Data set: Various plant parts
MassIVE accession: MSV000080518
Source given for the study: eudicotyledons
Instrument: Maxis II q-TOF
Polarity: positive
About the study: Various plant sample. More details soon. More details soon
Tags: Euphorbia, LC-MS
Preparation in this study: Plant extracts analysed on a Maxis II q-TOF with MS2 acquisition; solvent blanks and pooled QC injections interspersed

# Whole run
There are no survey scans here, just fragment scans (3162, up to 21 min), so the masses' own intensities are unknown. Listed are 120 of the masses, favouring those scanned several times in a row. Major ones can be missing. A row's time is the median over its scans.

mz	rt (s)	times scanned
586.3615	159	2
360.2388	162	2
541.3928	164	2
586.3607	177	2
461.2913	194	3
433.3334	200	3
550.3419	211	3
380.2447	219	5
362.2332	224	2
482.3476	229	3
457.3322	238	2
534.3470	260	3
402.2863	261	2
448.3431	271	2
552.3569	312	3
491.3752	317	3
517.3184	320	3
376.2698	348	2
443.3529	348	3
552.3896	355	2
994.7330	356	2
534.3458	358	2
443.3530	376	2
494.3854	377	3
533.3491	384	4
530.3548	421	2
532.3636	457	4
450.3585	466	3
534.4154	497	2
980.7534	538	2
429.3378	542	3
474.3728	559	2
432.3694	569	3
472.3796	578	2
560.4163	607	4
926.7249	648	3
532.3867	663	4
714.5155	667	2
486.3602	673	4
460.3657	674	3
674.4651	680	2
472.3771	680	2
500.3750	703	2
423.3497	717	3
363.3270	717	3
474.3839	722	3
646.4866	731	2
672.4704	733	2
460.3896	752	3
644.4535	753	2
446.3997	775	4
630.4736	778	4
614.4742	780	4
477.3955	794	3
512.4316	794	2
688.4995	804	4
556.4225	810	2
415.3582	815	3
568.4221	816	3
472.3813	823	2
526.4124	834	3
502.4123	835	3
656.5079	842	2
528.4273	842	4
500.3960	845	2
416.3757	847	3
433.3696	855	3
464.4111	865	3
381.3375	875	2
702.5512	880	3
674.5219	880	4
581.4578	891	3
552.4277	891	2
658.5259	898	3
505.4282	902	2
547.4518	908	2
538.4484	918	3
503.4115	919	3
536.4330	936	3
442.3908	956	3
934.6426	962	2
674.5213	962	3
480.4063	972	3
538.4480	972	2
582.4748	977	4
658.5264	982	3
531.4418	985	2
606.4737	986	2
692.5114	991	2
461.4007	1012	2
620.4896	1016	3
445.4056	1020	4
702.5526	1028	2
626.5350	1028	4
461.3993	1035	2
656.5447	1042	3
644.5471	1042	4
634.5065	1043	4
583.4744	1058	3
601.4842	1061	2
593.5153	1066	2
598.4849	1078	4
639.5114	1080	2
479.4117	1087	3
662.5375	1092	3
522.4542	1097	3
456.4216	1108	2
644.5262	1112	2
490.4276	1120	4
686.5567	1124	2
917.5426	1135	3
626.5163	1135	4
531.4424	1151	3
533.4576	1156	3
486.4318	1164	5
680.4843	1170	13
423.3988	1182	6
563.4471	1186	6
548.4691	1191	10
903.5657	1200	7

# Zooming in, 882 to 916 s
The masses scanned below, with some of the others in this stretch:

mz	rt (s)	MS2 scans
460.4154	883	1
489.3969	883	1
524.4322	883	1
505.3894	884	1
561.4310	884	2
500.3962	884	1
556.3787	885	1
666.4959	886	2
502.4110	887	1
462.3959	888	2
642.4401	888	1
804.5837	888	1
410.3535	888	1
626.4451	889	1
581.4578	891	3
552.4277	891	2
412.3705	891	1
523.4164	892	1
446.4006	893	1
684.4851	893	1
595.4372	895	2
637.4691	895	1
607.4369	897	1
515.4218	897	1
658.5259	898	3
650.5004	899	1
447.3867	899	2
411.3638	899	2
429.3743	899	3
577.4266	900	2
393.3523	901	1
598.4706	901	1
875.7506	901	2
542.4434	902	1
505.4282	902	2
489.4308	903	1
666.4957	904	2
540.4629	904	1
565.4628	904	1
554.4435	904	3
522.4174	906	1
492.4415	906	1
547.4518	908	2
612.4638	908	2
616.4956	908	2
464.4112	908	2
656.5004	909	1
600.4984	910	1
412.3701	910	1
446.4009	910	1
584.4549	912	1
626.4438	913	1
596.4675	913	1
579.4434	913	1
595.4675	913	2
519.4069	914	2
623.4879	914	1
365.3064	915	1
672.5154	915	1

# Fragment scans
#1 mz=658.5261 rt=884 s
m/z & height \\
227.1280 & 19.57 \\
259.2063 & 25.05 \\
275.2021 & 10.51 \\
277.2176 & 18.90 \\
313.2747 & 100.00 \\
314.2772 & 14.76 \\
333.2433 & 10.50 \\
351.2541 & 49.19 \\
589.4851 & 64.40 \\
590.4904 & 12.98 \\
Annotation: Candidate ion formulas, none certain: C37H72NO8+ 0.65. Under C37H72NO8+: fragments: 351.2541 C21H35O4+, 333.2433 C21H33O3+, 313.2747 C19H37O3+, 277.2176 C18H29O2+, 275.2021 C18H27O2+, 259.2063 C18H27O+, 227.1280 C12H19O4+. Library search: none.

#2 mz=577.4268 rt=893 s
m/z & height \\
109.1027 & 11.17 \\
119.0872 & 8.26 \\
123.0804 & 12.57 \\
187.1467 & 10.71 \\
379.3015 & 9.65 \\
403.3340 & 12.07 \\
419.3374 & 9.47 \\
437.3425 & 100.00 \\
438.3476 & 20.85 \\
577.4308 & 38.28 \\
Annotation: Tentative composition C38H57O4+. Estimated probability 0.86.
Peak assignments: 577.4308: precursor; 437.3425: C30H45O2+; 379.3015: C27H39O+; 123.0804: C8H11O+; 109.1027: C8H13+

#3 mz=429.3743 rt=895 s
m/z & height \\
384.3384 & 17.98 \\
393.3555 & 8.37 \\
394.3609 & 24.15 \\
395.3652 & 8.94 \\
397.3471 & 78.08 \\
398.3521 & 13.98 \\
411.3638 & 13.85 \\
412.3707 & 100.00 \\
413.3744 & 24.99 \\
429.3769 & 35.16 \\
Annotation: Ion formula C29H49O2+; adduct and structure open. Estimated probability 1.00. Likely class: Steroids and steroid derivatives.
Peak assignments: 429.3769: precursor; 412.3707: C29H48O+•; 411.3638: C29H47O+ loss of H2O; 397.3471: C28H45O+ loss of CH4O; 394.3609: C29H46+•; 393.3555: C29H45+ loss of 2 H2O; 384.3384: C27H44O+•

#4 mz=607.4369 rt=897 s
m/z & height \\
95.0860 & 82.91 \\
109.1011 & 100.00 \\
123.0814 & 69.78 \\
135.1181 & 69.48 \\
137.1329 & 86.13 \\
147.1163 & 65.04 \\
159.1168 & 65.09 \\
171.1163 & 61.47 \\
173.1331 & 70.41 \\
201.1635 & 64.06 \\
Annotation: Small ions: 173.1331 C13H17+, 137.1329 C10H17+, 123.0814 C8H11O+, 109.1011 C8H13+, 95.0860 C7H11+. No confident formula. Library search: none.

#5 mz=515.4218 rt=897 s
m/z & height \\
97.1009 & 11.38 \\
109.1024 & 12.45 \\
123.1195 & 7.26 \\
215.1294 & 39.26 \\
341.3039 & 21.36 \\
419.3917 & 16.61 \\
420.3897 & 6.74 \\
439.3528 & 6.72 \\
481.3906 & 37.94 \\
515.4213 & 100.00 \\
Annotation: Ion formula C32H55N2O3+; adduct and structure open. Another ion of the same compound would help confirm this.

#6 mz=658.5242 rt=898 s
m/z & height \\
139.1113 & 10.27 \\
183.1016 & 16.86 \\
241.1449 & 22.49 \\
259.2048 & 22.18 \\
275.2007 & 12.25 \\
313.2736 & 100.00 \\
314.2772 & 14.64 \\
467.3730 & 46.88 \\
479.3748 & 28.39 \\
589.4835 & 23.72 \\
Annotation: C37H72NO8+; most likely C37H68O8 as [M+NH4]+. No structure assigned. Estimated probability 0.92.
Peak assignments: 467.3730: C28H51O5+; 313.2736: C19H37O3+; 275.2007: C18H27O2+; 241.1449: C13H21O4+; 183.1016: C10H15O3+; 139.1113: C9H15O+

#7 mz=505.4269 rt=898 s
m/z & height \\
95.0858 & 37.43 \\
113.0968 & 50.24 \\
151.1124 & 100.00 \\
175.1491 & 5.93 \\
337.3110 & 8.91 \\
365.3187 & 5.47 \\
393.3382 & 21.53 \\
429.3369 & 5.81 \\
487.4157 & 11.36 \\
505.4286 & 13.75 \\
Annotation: Tentative composition C32H57O4+. Estimated probability 0.67.
Peak assignments: 505.4286: precursor; 487.4157: C32H55O3+ loss of H2O; 393.3382: C25H45O3+; 337.3110: C22H41O2+; 151.1124: C10H15O+; 113.0968: C7H13O+; 95.0858: C7H11+

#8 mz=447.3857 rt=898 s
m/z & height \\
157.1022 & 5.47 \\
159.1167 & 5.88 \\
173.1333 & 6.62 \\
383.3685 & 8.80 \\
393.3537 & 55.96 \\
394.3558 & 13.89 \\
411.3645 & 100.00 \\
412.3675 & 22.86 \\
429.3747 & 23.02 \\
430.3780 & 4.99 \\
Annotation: Level 3: related to the [M+H]+ ion of cholestan-6-oxo-3,5-diol (LMST01010126), CC(C)CCCC(C)C1CCC2C3CC(=O)C4(O)CC(O)CCC4(C)C3CCC12C, with +C2H4 (+28.0313 Da). Likely C29H50O3, observed as [M+H]+. Treat the relationship as a lead only.
Peak assignments: 429.3747: C29H49O2+ loss of H2O; 411.3645: C29H47O+ loss of 2 H2O; 393.3537: C29H45+ loss of 3 H2O; 383.3685: C28H47+ loss of CH2O2 + H2O; 173.1333: C13H17+; 157.1022: C12H13+

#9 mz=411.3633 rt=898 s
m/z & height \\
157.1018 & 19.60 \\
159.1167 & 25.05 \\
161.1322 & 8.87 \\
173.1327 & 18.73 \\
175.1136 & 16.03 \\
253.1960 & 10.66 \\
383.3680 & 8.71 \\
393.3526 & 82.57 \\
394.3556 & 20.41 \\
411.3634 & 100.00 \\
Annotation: Ion formula C29H47O+; adduct and structure open. Estimated probability 1.00.
Peak assignments: 411.3634: precursor; 393.3526: C29H45+ loss of H2O; 383.3680: C28H47+ loss of CO; 253.1960: C19H25+; 173.1327: C13H17+; 157.1018: C12H13+

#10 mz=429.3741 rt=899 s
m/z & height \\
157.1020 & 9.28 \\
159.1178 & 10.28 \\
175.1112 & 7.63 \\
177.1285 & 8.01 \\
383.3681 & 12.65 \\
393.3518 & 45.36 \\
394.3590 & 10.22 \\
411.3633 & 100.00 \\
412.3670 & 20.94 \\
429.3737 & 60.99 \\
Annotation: Ion formula C29H49O2+; adduct and structure open. Estimated probability 1.00.
Peak assignments: 429.3737: precursor; 411.3633: C29H47O+ loss of H2O; 394.3590: C29H46+•; 393.3518: C29H45+ loss of 2 H2O; 383.3681: C28H47+ loss of CH2O2; 177.1285: C12H17O+; 157.1020: C12H13+

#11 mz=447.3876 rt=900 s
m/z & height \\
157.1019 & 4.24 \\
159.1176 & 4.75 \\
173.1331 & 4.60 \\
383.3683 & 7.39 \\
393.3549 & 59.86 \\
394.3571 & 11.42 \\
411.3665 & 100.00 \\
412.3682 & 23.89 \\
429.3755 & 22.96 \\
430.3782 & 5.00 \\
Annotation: C29H51O3+; most likely C29H50O3 as [M+H]+. No structure assigned. Estimated probability 0.97. Likely class: Steroids and steroid derivatives.
Peak assignments: 429.3755: C29H49O2+ loss of H2O; 411.3665: C29H47O+ loss of 2 H2O; 393.3549: C29H45+ loss of 3 H2O; 383.3683: C28H47+ loss of CH2O2 + H2O; 173.1331: C13H17+; 157.1019: C12H13+

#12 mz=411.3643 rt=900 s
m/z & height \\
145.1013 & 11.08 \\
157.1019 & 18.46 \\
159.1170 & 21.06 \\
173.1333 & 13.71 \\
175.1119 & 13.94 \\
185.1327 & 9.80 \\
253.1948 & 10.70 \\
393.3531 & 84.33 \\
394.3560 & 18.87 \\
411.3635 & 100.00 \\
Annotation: Ion formula C29H47O+; adduct and structure open. Estimated probability 1.00. Likely class: Steroids and steroid derivatives.
Peak assignments: 411.3635: precursor; 393.3531: C29H45+ loss of H2O; 253.1948: C19H25+; 185.1327: C14H17+; 175.1119: C12H15O+; 173.1333: C13H17+; 157.1019: C12H13+; 145.1013: C11H13+

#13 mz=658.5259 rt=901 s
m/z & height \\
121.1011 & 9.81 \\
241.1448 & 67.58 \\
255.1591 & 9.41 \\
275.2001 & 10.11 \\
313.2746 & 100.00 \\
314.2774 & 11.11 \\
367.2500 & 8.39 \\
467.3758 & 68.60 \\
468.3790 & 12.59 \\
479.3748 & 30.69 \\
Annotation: C37H72NO8+; most likely C37H68O8 as [M+NH4]+. No structure assigned. Estimated probability 0.97.
Peak assignments: 467.3758: C28H51O5+; 313.2746: C19H37O3+; 275.2001: C18H27O2+; 255.1591: C14H23O4+; 241.1448: C13H21O4+

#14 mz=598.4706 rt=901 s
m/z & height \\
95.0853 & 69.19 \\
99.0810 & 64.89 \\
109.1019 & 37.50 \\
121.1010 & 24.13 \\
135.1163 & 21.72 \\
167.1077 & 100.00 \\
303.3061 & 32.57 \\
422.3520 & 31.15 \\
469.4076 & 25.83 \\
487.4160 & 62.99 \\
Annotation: Small ions: 109.1019 C8H13+, 95.0853 C7H11+. No confident formula. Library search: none.

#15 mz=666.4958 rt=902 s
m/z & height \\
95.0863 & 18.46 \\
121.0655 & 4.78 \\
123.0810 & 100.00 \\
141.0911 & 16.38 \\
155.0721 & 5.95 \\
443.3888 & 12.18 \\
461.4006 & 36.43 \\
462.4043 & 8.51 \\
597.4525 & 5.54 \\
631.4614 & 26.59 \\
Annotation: Mass differences fit H2O + NH3 to 631.4614. Small ions: 95.0863 C7H11+. No confident formula. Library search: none.

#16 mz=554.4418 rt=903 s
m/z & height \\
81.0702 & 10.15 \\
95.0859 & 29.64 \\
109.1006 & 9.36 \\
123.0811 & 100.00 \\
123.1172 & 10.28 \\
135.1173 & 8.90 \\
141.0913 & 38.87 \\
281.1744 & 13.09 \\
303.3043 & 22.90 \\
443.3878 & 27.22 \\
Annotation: C32H60NO6+; most likely C32H56O6 as [M+NH4]+. No structure assigned. Estimated probability 1.00.
Peak assignments: 443.3878: C30H51O2+; 303.3043: C22H39+; 281.1744: C16H25O4+; 141.0913: C8H13O2+; 123.0811: C8H11O+; 109.1006: C8H13+; 95.0859: C7H11+; 81.0702: C6H9+

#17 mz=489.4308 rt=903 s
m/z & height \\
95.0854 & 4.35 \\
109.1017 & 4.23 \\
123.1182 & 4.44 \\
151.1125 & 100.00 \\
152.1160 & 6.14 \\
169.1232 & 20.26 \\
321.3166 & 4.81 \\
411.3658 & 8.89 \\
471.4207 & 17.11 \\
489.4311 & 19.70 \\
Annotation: Tentative composition C32H57O3+. May be an in-source fragment. Estimated probability 0.64.
Peak assignments: 489.4311: precursor; 471.4207: C32H55O2+ loss of H2O; 411.3658: C29H47O+; 321.3166: C22H41O+; 169.1232: C10H17O2+; 151.1125: C10H15O+; 109.1017: C8H13+; 95.0854: C7H11+

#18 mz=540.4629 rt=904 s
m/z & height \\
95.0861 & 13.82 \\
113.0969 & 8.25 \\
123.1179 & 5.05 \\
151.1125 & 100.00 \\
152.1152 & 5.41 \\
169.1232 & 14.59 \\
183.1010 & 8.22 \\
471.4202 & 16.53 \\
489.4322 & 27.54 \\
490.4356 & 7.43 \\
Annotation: Tentative composition C32H62NO5+. Estimated probability 0.78.
Peak assignments: 169.1232: C10H17O2+; 151.1125: C10H15O+; 113.0969: C7H13O+; 95.0861: C7H11+

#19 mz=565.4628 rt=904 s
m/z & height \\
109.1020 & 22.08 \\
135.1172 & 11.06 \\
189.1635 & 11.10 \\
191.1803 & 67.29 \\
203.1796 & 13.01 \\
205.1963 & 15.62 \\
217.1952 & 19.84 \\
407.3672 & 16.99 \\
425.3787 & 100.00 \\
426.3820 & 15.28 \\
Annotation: C38H61O3+; most likely C38H60O3 as [M+H]+. No structure assigned. Estimated probability 0.96. Likely class: Prenol lipids.
Peak assignments: 425.3787: C30H49O+; 407.3672: C30H47+; 217.1952: C16H25+; 205.1963: C15H25+; 203.1796: C15H23+; 191.1803: C14H23+; 189.1635: C14H21+; 109.1020: C8H13+

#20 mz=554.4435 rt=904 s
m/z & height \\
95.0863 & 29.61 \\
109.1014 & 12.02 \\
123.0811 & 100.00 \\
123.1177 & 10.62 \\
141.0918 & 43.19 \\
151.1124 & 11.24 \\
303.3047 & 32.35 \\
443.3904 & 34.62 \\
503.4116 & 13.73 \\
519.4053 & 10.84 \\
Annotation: C32H60NO6+; most likely C32H56O6 as [M+NH4]+. No structure assigned. Estimated probability 1.00.
Peak assignments: 519.4053: C32H55O5+ loss of H2O + NH3; 443.3904: C30H51O2+; 303.3047: C22H39+; 151.1124: C10H15O+; 141.0918: C8H13O2+; 123.0811: C8H11O+; 109.1014: C8H13+; 95.0863: C7H11+

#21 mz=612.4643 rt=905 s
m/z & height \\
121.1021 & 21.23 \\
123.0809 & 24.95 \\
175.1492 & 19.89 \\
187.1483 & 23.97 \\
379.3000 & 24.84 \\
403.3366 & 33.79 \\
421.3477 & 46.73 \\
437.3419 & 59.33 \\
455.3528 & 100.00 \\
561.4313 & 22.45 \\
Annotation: C38H62NO5+; most likely C38H58O5 as [M+NH4]+. No structure assigned. Estimated probability 0.85.
Peak assignments: 455.3528: C30H47O3+; 437.3419: C30H45O2+; 421.3477: C30H45O+; 403.3366: C30H43+; 379.3000: C27H39O+; 187.1483: C14H19+; 123.0809: C8H11O+

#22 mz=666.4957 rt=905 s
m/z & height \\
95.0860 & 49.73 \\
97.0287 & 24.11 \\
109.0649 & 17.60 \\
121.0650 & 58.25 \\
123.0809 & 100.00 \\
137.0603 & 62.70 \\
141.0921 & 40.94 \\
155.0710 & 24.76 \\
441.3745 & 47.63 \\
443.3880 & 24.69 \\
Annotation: Candidate ion formulas, none certain: C38H68NO8+ 0.61. The first would be C38H67NO8 as [M+H]+. Under C38H68NO8+: assigned ions: 443.3880 C30H51O2+, 441.3745 C30H49O2+, 155.0710 C8H11O3+, 141.0921 C8H13O2+, 137.0603 C8H9O2+, 123.0809 C8H11O+, 121.0650 C8H9O+, 109.0649 C7H9O+, 97.0287 C5H5O2+, 95.0860 C7H11+. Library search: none.

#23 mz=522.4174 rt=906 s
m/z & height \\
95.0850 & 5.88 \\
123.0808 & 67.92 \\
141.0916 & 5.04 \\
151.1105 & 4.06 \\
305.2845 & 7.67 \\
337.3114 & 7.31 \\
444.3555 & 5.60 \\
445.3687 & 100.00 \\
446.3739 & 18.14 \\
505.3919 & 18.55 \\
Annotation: Tentative composition C31H56NO5+. Estimated probability 0.72.
Peak assignments: 505.3919: C31H53O5+ loss of NH3; 445.3687: C29H49O3+ loss of C2H7NO2; 337.3114: C22H41O2+; 305.2845: C21H37O+; 141.0916: C8H13O2+; 123.0808: C8H11O+; 95.0850: C7H11+

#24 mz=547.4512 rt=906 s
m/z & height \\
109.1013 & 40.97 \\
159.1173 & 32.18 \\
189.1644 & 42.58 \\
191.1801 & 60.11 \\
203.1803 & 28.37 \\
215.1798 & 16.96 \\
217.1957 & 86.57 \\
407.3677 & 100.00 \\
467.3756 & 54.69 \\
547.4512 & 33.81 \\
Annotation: Comes out with scan 19, and the two masses fit one molecule, C38H60O3, as [M+H]+ there and [M+H-H2O]+ here. Without that clue: Candidate ion formulas, none certain: C38H59O2+ 0.70. Under C38H59O2+: assigned ions: 407.3677 C30H47+, 217.1957 C16H25+, 215.1798 C16H23+, 203.1803 C15H23+, 191.1801 C14H23+, 189.1644 C14H21+, 109.1013 C8H13+. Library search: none.

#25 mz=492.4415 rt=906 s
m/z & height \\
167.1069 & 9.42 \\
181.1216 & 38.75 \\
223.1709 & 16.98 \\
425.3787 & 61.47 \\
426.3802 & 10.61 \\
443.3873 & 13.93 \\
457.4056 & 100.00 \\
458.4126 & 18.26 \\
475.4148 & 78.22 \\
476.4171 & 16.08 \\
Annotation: Tentative composition C31H58NO3+. Estimated probability 0.81.
Peak assignments: 475.4148: C31H55O3+ loss of NH3; 458.4126: C31H54O2+•; 457.4056: C31H53O2+ loss of H2O + NH3; 443.3873: C30H51O2+; 425.3787: C30H49O+; 223.1709: C14H23O2+; 167.1069: C10H15O2+

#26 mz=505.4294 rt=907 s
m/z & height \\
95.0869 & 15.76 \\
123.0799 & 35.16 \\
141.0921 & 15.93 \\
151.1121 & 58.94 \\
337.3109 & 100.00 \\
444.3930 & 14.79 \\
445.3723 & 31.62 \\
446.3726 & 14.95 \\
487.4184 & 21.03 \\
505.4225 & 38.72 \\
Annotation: Mass differences fit H2O to 487.4184. Candidate ion formulas, none certain: C32H57O4+ 0.79. Under C32H57O4+: assigned ions: 487.4184 C32H55O3+, 445.3723 C29H49O3+, 337.3109 C22H41O2+, 151.1121 C10H15O+, 141.0921 C8H13O2+, 123.0799 C8H11O+, 95.0869 C7H11+. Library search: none.

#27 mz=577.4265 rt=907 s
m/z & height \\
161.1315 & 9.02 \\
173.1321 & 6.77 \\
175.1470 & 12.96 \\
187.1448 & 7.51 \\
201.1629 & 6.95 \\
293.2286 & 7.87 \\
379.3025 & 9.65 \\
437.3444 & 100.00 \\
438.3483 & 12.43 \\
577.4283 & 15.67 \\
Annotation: Tentative composition C38H57O4+. Estimated probability 0.86.
Peak assignments: 577.4283: precursor; 437.3444: C30H45O2+; 379.3025: C27H39O+; 293.2286: C22H29+; 173.1321: C13H17+

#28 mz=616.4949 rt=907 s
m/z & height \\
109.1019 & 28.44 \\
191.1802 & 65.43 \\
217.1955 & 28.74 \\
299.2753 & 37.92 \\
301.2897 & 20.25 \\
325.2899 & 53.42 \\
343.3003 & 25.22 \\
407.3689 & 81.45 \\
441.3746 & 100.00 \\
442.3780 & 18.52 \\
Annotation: C38H66NO5+; most likely C38H62O5 as [M+NH4]+. No structure assigned. Estimated probability 0.99. Likely class: Prenol lipids.
Peak assignments: 441.3746: C30H49O2+; 407.3689: C30H47+; 343.3003: C24H39O+; 325.2899: C24H37+; 301.2897: C22H37+; 299.2753: C22H35+; 217.1955: C16H25+; 191.1802: C14H23+; 109.1019: C8H13+

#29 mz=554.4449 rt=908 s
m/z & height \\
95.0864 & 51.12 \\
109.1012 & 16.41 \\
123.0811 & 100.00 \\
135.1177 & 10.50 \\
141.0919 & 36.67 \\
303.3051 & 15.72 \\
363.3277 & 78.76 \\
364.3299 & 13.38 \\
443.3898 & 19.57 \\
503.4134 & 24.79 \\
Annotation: C32H60NO6+; most likely C32H56O6 as [M+NH4]+. No structure assigned. Estimated probability 0.98.
Peak assignments: 443.3898: C30H51O2+; 363.3277: C24H43O2+; 303.3051: C22H39+; 141.0919: C8H13O2+; 123.0811: C8H11O+; 109.1012: C8H13+; 95.0864: C7H11+

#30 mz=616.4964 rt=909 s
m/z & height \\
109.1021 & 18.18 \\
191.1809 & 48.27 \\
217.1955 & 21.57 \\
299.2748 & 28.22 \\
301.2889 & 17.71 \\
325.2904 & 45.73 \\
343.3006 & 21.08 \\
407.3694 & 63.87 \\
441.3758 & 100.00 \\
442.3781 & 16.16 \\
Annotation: C38H66NO5+; most likely C38H62O5 as [M+NH4]+. No structure assigned. Estimated probability 0.99.
Peak assignments: 441.3758: C30H49O2+; 407.3694: C30H47+; 343.3006: C24H39O+; 325.2904: C24H37+; 301.2889: C22H37+; 299.2748: C22H35+; 217.1955: C16H25+; 191.1809: C14H23+; 109.1021: C8H13+

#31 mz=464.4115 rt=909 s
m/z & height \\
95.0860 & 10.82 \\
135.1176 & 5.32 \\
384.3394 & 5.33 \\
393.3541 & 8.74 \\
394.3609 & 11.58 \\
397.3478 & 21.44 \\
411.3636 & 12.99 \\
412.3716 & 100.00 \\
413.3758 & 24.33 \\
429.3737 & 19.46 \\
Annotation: C29H54NO3+; most likely C29H50O3 as [M+NH4]+. No structure assigned. Estimated probability 0.86.
Peak assignments: 429.3737: C29H49O2+ loss of H2O + NH3; 412.3716: C29H48O+•; 411.3636: C29H47O+ loss of 2 H2O + NH3; 397.3478: C28H45O+; 394.3609: C29H46+•; 393.3541: C29H45+; 95.0860: C7H11+

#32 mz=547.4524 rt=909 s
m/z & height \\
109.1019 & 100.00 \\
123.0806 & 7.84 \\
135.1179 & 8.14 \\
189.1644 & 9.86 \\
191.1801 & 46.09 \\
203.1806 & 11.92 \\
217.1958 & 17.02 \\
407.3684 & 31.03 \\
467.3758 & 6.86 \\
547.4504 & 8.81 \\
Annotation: Elutes with scan 19, and the two masses fit one molecule, C38H60O3, as [M+H]+ there and [M+H-H2O]+ here. Going by this scan only: Candidate ion formulas, none certain: C38H59O2+ 0.75. Under C38H59O2+: fragment formulas: 407.3684 C30H47+, 217.1958 C16H25+, 203.1806 C15H23+, 191.1801 C14H23+, 189.1644 C14H21+, 123.0806 C8H11O+, 109.1019 C8H13+. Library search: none.

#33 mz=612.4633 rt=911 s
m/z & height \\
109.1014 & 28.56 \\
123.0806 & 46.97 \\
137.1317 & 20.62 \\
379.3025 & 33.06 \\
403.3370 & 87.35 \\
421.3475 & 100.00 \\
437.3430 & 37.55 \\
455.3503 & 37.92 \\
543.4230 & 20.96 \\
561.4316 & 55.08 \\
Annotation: C38H62NO5+; most likely C38H58O5 as [M+NH4]+. No structure assigned. Estimated probability 0.84.
Peak assignments: 437.3430: C30H45O2+; 421.3475: C30H45O+; 403.3370: C30H43+; 379.3025: C27H39O+; 123.0806: C8H11O+; 109.1014: C8H13+

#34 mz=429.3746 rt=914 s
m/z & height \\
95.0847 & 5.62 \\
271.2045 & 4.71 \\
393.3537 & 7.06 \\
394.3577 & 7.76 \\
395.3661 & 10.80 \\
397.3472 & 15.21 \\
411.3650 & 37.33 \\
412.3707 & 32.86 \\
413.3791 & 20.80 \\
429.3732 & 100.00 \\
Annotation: Ion formula C29H49O2+; adduct and structure open. Estimated probability 1.00. Likely class: Steroids and steroid derivatives.
Peak assignments: 429.3732: precursor; 412.3707: C29H48O+•; 411.3650: C29H47O+ loss of H2O; 397.3472: C28H45O+ loss of CH4O; 393.3537: C29H45+ loss of 2 H2O

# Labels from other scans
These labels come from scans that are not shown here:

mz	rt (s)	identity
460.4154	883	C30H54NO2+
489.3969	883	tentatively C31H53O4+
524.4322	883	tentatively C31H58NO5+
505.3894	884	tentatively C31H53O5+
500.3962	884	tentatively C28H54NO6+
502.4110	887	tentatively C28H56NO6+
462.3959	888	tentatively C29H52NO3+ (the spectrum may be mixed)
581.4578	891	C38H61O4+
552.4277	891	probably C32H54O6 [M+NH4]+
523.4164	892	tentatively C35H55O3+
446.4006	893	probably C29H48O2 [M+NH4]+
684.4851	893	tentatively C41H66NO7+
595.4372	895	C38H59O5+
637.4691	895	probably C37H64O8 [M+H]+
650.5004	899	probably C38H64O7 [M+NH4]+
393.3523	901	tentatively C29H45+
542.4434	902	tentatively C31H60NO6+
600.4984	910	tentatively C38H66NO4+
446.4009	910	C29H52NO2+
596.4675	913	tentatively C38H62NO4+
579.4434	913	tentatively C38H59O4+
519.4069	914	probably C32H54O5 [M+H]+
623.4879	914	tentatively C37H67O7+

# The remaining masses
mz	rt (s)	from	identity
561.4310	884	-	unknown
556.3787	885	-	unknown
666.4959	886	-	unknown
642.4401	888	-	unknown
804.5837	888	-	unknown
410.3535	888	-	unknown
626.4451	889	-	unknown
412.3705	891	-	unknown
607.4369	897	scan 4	unknown
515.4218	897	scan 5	probably C32H55N2O3+
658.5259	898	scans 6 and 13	probably C37H68O8 [M+NH4]+
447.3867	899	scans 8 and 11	probably C29H50O3 [M+H]+
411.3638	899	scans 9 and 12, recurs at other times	C29H47O+ (perhaps background, or a peak's tail)
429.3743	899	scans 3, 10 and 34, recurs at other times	C29H49O2+ (perhaps background, or a peak's tail)
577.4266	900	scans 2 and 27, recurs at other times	tentatively C38H57O4+ (perhaps background, or a peak's tail)
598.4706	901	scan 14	unknown
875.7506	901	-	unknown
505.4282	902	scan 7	tentatively C32H57O4+
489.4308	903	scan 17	tentatively C32H57O3+
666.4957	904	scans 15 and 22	unknown
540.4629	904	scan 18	tentatively C32H62NO5+
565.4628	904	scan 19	probably C38H60O3 [M+H]+
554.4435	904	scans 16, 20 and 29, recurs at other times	probably C32H56O6 [M+NH4]+ (perhaps background, or a peak's tail)
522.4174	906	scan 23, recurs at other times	tentatively C31H56NO5+ (perhaps background, or a peak's tail)
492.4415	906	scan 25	tentatively C31H58NO3+
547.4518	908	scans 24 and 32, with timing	probably [M+H-H2O]+ of the molecule that gives 565.4628 (C38H60O3)
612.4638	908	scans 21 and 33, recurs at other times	probably C38H58O5 [M+NH4]+ (perhaps background, or a peak's tail)
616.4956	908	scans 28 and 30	probably C38H62O5 [M+NH4]+
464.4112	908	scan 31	probably C29H50O3 [M+NH4]+
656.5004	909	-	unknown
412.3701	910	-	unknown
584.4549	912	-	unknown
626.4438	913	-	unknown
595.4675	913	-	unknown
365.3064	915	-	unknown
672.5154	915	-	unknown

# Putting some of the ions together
- At 904 s, 2 masses probably come from one molecule, C38H60O3: 565.4628 [M+H]+ and 547.4518 [M+H-H2O]+.